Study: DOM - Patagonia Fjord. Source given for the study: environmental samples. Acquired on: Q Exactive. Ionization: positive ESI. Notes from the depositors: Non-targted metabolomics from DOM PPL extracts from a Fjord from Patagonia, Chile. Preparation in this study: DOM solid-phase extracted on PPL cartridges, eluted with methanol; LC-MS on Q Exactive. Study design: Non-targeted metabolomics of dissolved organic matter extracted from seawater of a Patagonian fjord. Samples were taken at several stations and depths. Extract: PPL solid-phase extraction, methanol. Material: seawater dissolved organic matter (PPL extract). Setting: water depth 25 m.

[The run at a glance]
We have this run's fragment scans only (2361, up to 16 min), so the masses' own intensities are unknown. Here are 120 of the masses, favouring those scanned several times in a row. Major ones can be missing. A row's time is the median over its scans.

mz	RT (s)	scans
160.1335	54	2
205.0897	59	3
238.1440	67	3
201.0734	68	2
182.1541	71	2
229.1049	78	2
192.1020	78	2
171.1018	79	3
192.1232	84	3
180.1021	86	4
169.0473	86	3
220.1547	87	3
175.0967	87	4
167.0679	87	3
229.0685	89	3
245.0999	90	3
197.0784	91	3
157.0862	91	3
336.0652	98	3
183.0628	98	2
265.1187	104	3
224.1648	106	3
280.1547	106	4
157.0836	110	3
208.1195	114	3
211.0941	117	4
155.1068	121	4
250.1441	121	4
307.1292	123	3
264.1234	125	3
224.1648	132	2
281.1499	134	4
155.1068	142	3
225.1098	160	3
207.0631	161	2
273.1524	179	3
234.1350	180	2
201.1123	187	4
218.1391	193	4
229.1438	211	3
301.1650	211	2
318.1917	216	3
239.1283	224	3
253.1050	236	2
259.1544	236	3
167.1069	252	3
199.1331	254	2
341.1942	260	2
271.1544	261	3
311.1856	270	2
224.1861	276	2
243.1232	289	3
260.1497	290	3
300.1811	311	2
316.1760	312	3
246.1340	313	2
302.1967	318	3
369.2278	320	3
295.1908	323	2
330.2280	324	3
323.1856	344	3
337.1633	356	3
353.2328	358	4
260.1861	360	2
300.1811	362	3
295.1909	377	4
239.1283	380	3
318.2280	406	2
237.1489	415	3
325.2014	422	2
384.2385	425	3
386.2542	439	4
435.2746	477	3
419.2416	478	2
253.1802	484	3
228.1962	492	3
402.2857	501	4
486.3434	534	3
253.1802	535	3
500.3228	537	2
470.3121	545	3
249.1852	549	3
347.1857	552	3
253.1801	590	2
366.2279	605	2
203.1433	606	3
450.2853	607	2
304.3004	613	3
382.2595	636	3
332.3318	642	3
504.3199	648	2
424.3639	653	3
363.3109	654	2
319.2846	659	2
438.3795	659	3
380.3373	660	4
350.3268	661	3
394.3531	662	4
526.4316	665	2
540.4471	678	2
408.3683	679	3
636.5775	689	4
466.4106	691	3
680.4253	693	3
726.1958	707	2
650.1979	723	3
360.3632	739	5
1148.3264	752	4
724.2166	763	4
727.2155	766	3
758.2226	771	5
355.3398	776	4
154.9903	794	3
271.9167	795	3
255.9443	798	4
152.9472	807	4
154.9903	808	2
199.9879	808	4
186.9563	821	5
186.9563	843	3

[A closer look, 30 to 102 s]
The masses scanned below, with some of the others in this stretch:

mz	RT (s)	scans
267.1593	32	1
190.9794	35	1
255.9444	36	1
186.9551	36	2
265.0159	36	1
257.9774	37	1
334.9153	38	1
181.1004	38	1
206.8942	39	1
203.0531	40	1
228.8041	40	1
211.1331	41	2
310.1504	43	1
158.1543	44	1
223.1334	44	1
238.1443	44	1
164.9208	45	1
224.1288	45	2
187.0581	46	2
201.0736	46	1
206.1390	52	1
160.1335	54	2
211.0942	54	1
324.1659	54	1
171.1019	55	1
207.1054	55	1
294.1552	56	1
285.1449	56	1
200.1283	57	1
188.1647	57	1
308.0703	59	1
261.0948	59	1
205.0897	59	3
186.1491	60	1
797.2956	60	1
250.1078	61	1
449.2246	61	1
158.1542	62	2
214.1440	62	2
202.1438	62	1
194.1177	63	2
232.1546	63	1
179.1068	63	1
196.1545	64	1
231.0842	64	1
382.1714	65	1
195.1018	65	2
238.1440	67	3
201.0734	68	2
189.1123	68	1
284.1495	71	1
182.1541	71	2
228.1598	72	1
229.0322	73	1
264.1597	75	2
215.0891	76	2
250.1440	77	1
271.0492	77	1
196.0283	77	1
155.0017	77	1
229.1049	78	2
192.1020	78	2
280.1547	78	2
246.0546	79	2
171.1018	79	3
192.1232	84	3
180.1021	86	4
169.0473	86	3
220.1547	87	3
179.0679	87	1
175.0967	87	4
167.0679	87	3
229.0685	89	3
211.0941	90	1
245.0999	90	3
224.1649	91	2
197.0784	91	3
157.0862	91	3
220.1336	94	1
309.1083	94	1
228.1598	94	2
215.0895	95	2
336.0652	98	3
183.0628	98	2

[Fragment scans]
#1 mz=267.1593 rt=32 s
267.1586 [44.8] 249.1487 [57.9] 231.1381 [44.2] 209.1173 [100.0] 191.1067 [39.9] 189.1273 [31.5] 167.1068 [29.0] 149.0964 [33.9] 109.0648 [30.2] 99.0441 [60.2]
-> Ion formula C15H23O4+; adduct and structure open. (p = 1.00).
Annotated peaks: 267.1586 = C15H23O4+ (precursor); 249.1487 = C15H21O3+ (H2O lost); 231.1381 = C15H19O2+ (2 H2O lost); 209.1173 = C12H17O3+ (C3H6O lost); 191.1067 = C12H15O2+ (C3H8O2 lost); 189.1273 = C13H17O+ (C2H6O3 lost); 167.1068 = C10H15O2+; 109.0648 = C7H9O+; 99.0441 = C5H7O2+

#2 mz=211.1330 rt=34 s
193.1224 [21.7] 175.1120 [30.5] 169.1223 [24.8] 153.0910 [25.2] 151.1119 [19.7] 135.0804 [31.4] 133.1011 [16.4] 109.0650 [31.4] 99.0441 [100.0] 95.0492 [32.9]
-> Ion formula C12H19O3+; adduct and structure open. (p = 1.00).
Annotated peaks: 193.1224 = C12H17O2+ (H2O lost); 175.1120 = C12H15O+ (2 H2O lost); 169.1223 = C10H17O2+ (C2H2O lost); 153.0910 = C9H13O2+ (C3H6O lost); 151.1119 = C10H15O+ (C2H4O2 lost); 109.0650 = C7H9O+; 99.0441 = C5H7O2+; 95.0492 = C6H7O+

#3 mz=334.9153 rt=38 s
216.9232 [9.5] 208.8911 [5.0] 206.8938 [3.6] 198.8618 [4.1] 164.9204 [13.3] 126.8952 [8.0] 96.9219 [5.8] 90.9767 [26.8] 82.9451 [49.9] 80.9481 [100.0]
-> Likely inorganic or metal-containing ion. (p = 0.80)

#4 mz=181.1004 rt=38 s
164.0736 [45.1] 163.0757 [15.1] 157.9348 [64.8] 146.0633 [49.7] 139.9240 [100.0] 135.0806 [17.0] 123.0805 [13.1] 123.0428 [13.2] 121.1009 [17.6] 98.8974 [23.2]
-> Mass differences fit NH3 to 164.0736, H2O + NH3 to 146.0633.

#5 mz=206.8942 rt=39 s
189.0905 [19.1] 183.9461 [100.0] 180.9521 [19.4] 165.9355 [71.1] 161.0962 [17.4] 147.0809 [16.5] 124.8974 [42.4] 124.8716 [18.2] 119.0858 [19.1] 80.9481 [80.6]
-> Unassigned.

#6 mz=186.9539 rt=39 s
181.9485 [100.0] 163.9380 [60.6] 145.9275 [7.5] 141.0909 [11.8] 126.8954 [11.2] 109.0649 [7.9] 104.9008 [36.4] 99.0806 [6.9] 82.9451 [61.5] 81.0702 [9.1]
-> Likely inorganic or metal-containing ion. (p = 0.80)

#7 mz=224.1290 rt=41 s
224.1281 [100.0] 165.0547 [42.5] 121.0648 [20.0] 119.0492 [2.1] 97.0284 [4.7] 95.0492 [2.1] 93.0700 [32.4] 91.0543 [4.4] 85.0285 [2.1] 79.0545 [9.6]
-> Ion formula C12H18NO3+; adduct and structure open. (p = 0.99).
Annotated peaks: 224.1281 = C12H18NO3+ (precursor); 165.0547 = C9H9O3+ (C3H9N lost); 121.0648 = C8H9O+; 119.0492 = C8H7O+; 97.0284 = C5H5O2+; 95.0492 = C6H7O+; 93.0700 = C7H9+; 91.0543 = C7H7+; 85.0285 = C4H5O2+; 79.0545 = C6H7+

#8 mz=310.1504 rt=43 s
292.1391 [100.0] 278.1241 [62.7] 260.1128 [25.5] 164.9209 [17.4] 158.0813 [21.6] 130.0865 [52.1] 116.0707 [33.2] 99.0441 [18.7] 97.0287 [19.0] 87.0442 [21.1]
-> Likely formula C12H23NO8 ([M+H]+, ion C12H24NO8+). (p = 0.91).
Annotated peaks: 292.1391 = C12H22NO7+ (H2O lost); 278.1241 = C11H20NO7+ (CH4O lost); 260.1128 = C11H18NO6+; 158.0813 = C7H12NO3+; 130.0865 = C6H12NO2+; 116.0707 = C5H10NO2+; 99.0441 = C5H7O2+; 97.0287 = C5H5O2+; 87.0442 = C4H7O2+

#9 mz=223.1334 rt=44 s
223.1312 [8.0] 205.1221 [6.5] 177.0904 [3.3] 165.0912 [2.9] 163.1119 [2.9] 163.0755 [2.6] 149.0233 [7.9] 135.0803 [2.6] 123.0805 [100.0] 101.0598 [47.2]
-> Ion formula C13H19O3+; adduct and structure open. (p = 1.00).
Annotated peaks: 223.1312 = C13H19O3+ (precursor); 205.1221 = C13H17O2+ (H2O lost); 101.0598 = C5H9O2+

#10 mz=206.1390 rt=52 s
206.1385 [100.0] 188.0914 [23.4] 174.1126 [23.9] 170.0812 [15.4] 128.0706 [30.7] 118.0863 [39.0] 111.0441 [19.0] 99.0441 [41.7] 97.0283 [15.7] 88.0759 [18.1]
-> Ion formula C9H20NO4+; adduct and structure open. (p = 1.00).
Annotated peaks: 206.1385 = C9H20NO4+ (precursor); 174.1126 = C8H16NO3+ (CH4O lost); 128.0706 = C6H10NO2+; 118.0863 = C5H12NO2+ (C4H8O2 lost); 111.0441 = C6H7O2+; 99.0441 = C5H7O2+; 97.0283 = C5H5O2+; 88.0759 = C4H10NO+

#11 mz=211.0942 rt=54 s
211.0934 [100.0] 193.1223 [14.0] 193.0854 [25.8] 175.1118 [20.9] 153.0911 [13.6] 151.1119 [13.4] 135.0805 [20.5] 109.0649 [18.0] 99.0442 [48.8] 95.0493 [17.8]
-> Ion formula C9H16NaO4+; adduct and structure open. This ion alone may not settle the call. (p = 0.96).
Annotated peaks: 211.0934 = C9H16NaO4+ (precursor); 153.0911 = C9H13O2+; 109.0649 = C7H9O+; 99.0442 = C5H7O2+; 95.0493 = C6H7O+

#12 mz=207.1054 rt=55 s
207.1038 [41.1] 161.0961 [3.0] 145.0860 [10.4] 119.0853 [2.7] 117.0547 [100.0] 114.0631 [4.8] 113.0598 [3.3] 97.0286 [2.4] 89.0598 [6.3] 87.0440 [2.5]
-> Best ion formula, uncertain: C9H19O3S+. This ion alone may not settle the call. (p = 0.74).
Annotated peaks: 207.1038 = C9H19O3S+ (precursor); 145.0860 = C7H13O3+ (C2H6S lost); 117.0547 = C5H9O3+ (C4H10S lost); 89.0598 = C4H9O2+

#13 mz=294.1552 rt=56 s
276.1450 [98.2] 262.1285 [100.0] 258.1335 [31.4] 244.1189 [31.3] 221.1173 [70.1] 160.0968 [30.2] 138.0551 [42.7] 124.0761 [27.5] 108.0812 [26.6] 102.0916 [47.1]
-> Likely formula C12H23NO7 ([M+H]+, ion C12H24NO7+). (p = 0.96).
Annotated peaks: 276.1450 = C12H22NO6+ (H2O lost); 262.1285 = C11H20NO6+ (CH4O lost); 258.1335 = C12H20NO5+ (2 H2O lost); 244.1189 = C11H18NO5+; 160.0968 = C7H14NO3+; 138.0551 = C7H8NO2+; 124.0761 = C7H10NO+; 108.0812 = C7H10N+; 102.0916 = C5H12NO+

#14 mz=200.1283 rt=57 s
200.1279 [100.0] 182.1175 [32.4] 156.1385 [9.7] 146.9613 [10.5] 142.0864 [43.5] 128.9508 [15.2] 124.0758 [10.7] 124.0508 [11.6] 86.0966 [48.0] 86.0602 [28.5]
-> Ion formula C10H18NO3+; adduct and structure open. (p = 0.99).
Annotated peaks: 200.1279 = C10H18NO3+ (precursor); 182.1175 = C10H16NO2+ (H2O lost); 156.1385 = C9H18NO+ (CO2 lost); 142.0864 = C7H12NO2+ (C3H6O lost); 124.0758 = C7H10NO+ (C3H8O2 lost); 86.0966 = C5H12N+; 86.0602 = C4H8NO+

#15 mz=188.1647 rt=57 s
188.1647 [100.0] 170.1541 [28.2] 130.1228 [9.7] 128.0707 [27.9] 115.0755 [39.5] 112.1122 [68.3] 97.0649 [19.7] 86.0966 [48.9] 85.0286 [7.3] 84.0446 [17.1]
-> Likely formula C10H21NO2 ([M+H]+, ion C10H22NO2+). (p = 0.90).
Annotated peaks: 188.1647 = C10H22NO2+ (precursor); 170.1541 = C10H20NO+ (H2O lost); 130.1228 = C7H16NO+ (C3H6O lost); 115.0755 = C6H11O2+ (C4H11N lost); 112.1122 = C7H14N+ (C3H8O2 lost); 97.0649 = C6H9O+; 86.0966 = C5H12N+; 85.0286 = C4H5O2+; 84.0446 = C4H6NO+

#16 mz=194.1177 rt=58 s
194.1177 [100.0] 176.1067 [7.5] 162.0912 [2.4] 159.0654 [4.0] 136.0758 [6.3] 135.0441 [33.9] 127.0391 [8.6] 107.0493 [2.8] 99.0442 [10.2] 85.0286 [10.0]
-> Ion formula C11H16NO2+; adduct and structure open. (p = 1.00).
Annotated peaks: 194.1177 = C11H16NO2+ (precursor); 176.1067 = C11H14NO+ (H2O lost); 162.0912 = C10H12NO+ (CH4O lost); 136.0758 = C8H10NO+ (C3H6O lost); 135.0441 = C8H7O2+ (C3H9N lost); 107.0493 = C7H7O+ (C4H9NO lost); 99.0442 = C5H7O2+ (C6H9N lost); 85.0286 = C4H5O2+

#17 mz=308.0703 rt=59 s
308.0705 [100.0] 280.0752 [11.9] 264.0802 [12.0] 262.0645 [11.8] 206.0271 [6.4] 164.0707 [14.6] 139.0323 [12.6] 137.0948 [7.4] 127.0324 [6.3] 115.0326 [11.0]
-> Likely formula C13H13N3O4S ([M+H]+, ion C13H14N3O4S+). (p = 0.71).
Annotated peaks: 308.0705 = C13H14N3O4S+ (precursor); 280.0752 = C12H14N3O3S+ (CO lost); 264.0802 = C12H14N3O2S+ (CO2 lost); 262.0645 = C12H12N3O2S+ (CH2O2 lost); 206.0271 = C10H8NO2S+; 164.0707 = C9H10NO2+; 139.0323 = C6H7N2S+; 137.0948 = C7H11N3+•; 127.0324 = C5H7N2S+; 115.0326 = C4H7N2S+

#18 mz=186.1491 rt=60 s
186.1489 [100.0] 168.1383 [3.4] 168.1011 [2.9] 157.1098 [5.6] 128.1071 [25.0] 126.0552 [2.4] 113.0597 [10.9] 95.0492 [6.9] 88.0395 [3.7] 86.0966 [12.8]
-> Ion formula C10H20NO2+; adduct and structure open. (p = 0.99).
Annotated peaks: 186.1489 = C10H20NO2+ (precursor); 168.1383 = C10H18NO+ (H2O lost); 128.1071 = C7H14NO+ (C3H6O lost); 113.0597 = C6H9O2+ (C4H11N lost); 95.0492 = C6H7O+; 88.0395 = C3H6NO2+ (C7H14 lost); 86.0966 = C5H12N+

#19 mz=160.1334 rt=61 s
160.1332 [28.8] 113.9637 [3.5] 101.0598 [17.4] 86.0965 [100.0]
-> Ion formula C8H18NO2+; adduct and structure open. (p = 1.00).
Annotated peaks: 160.1332 = C8H18NO2+ (precursor); 101.0598 = C5H9O2+ (C3H9N lost); 86.0965 = C5H12N+ (C3H6O2 lost)

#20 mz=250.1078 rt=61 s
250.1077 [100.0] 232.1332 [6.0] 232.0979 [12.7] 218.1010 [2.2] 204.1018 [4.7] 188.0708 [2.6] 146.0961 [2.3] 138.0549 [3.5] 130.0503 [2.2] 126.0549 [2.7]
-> Ion formula C13H16NO4+; adduct and structure open. (p = 0.99).
Annotated peaks: 250.1077 = C13H16NO4+ (precursor); 232.0979 = C13H14NO3+ (H2O lost); 204.1018 = C12H14NO2+ (CH2O2 lost); 188.0708 = C11H10NO2+ (C2H6O2 lost); 146.0961 = C10H12N+; 138.0549 = C7H8NO2+; 130.0503 = C5H8NO3+; 126.0549 = C6H8NO2+

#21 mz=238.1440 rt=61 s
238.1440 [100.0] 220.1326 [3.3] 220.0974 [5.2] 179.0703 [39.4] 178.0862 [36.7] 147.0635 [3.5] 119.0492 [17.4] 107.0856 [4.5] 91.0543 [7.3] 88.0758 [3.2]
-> Ion formula C13H20NO3+; adduct and structure open. (p = 1.00).
Annotated peaks: 238.1440 = C13H20NO3+ (precursor); 220.1326 = C13H18NO2+ (H2O lost); 179.0703 = C10H11O3+ (C3H9N lost); 178.0862 = C10H12NO2+ (C3H8O lost); 119.0492 = C8H7O+; 107.0856 = C8H11+; 91.0543 = C7H7+; 88.0758 = C4H10NO+

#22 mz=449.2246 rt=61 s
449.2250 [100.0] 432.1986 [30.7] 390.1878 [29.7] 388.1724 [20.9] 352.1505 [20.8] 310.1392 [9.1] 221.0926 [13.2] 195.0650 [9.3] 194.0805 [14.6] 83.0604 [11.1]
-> Formula only (level 4): ion C18H33N4O9+; adduct uncertain.
Annotated peaks: 449.2250 = C18H33N4O9+ (precursor); 432.1986 = C18H30N3O9+ (NH3 lost); 390.1878 = C16H28N3O8+ (C2H5NO lost); 388.1724 = C16H26N3O8+ (C2H7NO lost); 352.1505 = C16H22N3O6+; 221.0926 = C11H13N2O3+; 195.0650 = C10H11O4+; 194.0805 = C10H12NO3+; 83.0604 = C4H7N2+

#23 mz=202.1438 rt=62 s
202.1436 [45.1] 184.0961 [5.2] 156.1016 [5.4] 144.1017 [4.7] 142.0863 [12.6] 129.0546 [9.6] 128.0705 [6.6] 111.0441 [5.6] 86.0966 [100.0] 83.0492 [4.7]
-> Ion formula C10H20NO3+; adduct and structure open. (p = 1.00). Likely class: Carboxylic acids and derivatives.
Annotated peaks: 202.1436 = C10H20NO3+ (precursor); 156.1016 = C8H14NO2+ (C2H6O lost); 144.1017 = C7H14NO2+ (C3H6O lost); 142.0863 = C7H12NO2+ (C3H8O lost); 129.0546 = C6H9O3+ (C4H11N lost); 128.0705 = C6H10NO2+ (C4H10O lost); 111.0441 = C6H7O2+; 86.0966 = C5H12N+; 83.0492 = C5H7O+

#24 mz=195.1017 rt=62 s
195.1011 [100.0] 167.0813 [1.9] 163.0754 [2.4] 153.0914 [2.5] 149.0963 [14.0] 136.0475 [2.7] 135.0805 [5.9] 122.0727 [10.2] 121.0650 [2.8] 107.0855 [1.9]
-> Likely formula C11H14O3 ([M+H]+, ion C11H15O3+). (p = 0.94).
Structure candidates for C11H14O3 [M+H]+, most likely first: Anisyl propionate, CCC(=O)OCc1ccc(OC)cc1, p=0.15; none of these, p=0.85
Annotated peaks: 195.1011 = C11H15O3+ (precursor); 163.0754 = C10H11O2+ (CH4O lost); 153.0914 = C9H13O2+ (C2H2O lost); 122.0727 = C8H10O+•; 121.0650 = C8H9O+ (C3H6O2 lost); 107.0855 = C8H11+ (C3H4O3 lost)

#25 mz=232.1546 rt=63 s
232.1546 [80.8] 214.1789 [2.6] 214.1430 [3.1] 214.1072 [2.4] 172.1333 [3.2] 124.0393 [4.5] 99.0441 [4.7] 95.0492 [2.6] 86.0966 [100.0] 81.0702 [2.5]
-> Ion formula C11H22NO4+; adduct and structure open. (p = 0.99). Likely class: Carboxylic acids and derivatives.
Annotated peaks: 232.1546 = C11H22NO4+ (precursor); 124.0393 = C6H6NO2+; 99.0441 = C5H7O2+; 86.0966 = C5H12N+

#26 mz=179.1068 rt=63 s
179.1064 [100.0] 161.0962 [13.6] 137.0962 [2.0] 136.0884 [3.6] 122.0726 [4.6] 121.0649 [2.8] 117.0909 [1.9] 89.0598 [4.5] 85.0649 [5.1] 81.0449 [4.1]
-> Likely formula C11H14O2 ([M+H]+, ion C11H15O2+). (p = 0.95).
Annotated peaks: 179.1064 = C11H15O2+ (precursor); 161.0962 = C11H13O+ (H2O lost); 137.0962 = C9H13O+ (C2H2O lost); 136.0884 = C9H12O+•; 122.0726 = C8H10O+•; 121.0649 = C8H9O+ (C3H6O lost); 85.0649 = C5H9O+ (C6H6O lost)

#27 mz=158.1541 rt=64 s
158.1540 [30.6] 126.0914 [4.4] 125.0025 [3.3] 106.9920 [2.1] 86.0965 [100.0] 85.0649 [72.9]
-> Likely formula C9H19NO ([M+H]+, ion C9H20NO+). (p = 0.95).
Structure candidates for C9H19NO [M+H]+, most likely first: 5-(diethylamino)pentan-2-one, CCN(CC)CCCC(C)=O, p=0.24; none of these, p=0.76
Annotated peaks: 158.1540 = C9H20NO+ (precursor); 86.0965 = C5H12N+ (C4H8O lost); 85.0649 = C5H9O+ (C4H11N lost)

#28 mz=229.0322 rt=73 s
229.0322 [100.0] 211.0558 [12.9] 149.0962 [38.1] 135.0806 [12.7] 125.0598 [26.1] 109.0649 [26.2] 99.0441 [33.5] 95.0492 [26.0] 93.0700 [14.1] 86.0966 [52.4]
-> By mass alone: 99.0441 C5H7O2+.

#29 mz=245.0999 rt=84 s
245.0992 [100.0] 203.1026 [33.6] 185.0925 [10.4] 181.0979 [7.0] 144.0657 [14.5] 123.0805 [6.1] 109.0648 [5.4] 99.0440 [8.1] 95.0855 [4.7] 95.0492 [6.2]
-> Best ion formula, uncertain: C9H18NaO6+.

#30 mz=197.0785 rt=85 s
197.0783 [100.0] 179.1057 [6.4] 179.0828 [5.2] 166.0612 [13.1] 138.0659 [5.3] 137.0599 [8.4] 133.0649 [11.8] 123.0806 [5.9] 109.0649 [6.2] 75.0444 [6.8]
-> Ion formula C8H14NaO4+; adduct and structure open. This ion alone may not settle the call.

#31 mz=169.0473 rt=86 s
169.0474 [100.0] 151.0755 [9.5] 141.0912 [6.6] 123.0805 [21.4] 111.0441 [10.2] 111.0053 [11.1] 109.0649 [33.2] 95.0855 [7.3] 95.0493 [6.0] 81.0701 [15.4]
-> Best ion formula, uncertain: C6H10NaO4+.

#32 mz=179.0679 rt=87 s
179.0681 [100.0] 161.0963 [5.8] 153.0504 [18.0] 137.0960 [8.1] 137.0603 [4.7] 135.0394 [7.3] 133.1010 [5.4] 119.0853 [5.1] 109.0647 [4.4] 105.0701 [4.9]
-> Ion formula C8H12NaO3+; adduct and structure open. This ion alone may not settle the call.

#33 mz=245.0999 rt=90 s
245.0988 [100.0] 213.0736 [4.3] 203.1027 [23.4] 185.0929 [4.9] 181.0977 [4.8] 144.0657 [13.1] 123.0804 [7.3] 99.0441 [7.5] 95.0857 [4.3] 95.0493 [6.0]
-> Mass differences fit CH4O to 213.0736. By mass alone: 95.0857 C7H11+, 95.0493 C6H7O+.

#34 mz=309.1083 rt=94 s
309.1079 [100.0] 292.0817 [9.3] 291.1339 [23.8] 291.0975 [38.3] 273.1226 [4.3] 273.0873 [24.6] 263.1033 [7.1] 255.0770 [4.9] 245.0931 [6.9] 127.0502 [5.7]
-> Likely formula C14H16N2O6 ([M+H]+, ion C14H17N2O6+). (p = 0.83).
Structure candidates for C14H16N2O6 [M+H]+, most likely first: Indicaxanthin, O=C([O-])C1=CC(=CC=[N+]2CCCC2C(=O)O)CC(C(=O)O)N1, p=0.10; none of these, p=0.90
Annotated peaks: 309.1079 = C14H17N2O6+ (precursor); 292.0817 = C14H14NO6+ (NH3 lost); 291.0975 = C14H15N2O5+ (H2O lost); 273.0873 = C14H13N2O4+ (2 H2O lost); 263.1033 = C13H15N2O4+ (CH2O2 lost); 255.0770 = C14H11N2O3+ (3 H2O lost); 245.0931 = C13H13N2O3+ (CH2O2 + H2O lost); 127.0502 = C5H7N2O2+

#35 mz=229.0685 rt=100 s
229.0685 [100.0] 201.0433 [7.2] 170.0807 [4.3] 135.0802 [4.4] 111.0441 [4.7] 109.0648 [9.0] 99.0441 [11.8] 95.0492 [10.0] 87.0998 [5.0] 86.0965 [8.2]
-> By mass alone: 99.0441 C5H7O2+.

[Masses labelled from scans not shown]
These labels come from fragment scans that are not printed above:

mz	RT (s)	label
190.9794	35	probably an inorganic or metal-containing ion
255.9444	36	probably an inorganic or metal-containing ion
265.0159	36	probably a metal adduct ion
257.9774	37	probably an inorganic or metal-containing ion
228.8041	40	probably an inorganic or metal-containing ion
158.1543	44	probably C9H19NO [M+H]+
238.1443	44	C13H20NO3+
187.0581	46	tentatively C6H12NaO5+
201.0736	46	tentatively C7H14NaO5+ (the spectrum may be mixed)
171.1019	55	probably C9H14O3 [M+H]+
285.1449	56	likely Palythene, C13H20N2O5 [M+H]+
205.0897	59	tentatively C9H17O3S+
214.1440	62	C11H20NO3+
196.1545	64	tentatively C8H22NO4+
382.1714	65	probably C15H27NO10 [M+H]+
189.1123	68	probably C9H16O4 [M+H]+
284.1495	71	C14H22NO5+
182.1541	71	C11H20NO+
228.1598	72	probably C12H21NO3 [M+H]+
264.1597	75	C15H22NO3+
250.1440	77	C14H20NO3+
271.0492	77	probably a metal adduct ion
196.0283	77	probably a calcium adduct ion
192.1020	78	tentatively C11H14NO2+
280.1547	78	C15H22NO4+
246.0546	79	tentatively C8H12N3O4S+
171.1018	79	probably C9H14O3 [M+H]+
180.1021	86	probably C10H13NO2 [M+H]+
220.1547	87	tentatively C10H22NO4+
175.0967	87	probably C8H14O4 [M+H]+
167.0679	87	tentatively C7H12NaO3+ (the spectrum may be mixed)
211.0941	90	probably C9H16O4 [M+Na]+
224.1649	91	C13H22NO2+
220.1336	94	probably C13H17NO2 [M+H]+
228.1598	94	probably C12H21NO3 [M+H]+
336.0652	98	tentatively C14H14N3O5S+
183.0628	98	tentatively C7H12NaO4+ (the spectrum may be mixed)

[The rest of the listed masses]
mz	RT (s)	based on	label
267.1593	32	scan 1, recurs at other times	C15H23O4+ (perhaps background, or a peak's tail)
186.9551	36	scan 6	probably an inorganic or metal-containing ion
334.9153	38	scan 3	probably an inorganic or metal-containing ion
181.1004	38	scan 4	unknown
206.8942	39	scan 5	unknown
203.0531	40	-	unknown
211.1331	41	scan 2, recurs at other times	C12H19O3+ (perhaps background, or a peak's tail)
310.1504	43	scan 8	probably C12H23NO8 [M+H]+
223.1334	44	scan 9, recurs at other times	C13H19O3+ (perhaps background, or a peak's tail)
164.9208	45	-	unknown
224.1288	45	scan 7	C12H18NO3+
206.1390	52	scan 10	C9H20NO4+
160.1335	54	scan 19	C8H18NO2+
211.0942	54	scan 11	probably C9H16NaO4+
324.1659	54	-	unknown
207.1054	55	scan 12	tentatively C9H19O3S+
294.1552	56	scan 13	probably C12H23NO7 [M+H]+
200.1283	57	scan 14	C10H18NO3+
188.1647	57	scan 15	probably C10H21NO2 [M+H]+
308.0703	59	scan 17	probably C13H13N3O4S [M+H]+
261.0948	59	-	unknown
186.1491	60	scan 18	C10H20NO2+
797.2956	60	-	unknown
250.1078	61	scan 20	C13H16NO4+
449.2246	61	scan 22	C18H33N4O9+
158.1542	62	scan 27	probably C9H19NO [M+H]+
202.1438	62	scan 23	C10H20NO3+
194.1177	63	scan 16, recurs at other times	C11H16NO2+ (perhaps background, or a peak's tail)
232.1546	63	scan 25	C11H22NO4+
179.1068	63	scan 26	probably C11H14O2 [M+H]+
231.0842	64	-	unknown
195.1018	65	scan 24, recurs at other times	probably C11H14O3 [M+H]+ (perhaps background, or a peak's tail)
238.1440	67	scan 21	C13H20NO3+
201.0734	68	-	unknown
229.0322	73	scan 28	unknown
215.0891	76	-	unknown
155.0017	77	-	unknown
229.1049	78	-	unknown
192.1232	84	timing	probably [M+NH4]+ of the molecule that gives 175.0967 (C8H14O4)
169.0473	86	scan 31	tentatively C6H10NaO4+
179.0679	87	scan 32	probably C8H12NaO3+
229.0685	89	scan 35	unknown
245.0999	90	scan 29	tentatively C9H18NaO6+
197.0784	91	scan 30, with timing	probably [M+Na]+ of the molecule that gives 175.0967 (C8H14O4)
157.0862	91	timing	probably [M+H-H2O]+ of the molecule that gives 175.0967 (C8H14O4)
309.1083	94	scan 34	probably C14H16N2O6 [M+H]+
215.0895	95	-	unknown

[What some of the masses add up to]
- At 87 s, 4 masses probably come from one molecule, C8H14O4: 175.0967 [M+H]+, 197.0784 [M+Na]+, 192.1232 [M+NH4]+ and 157.0862 [M+H-H2O]+.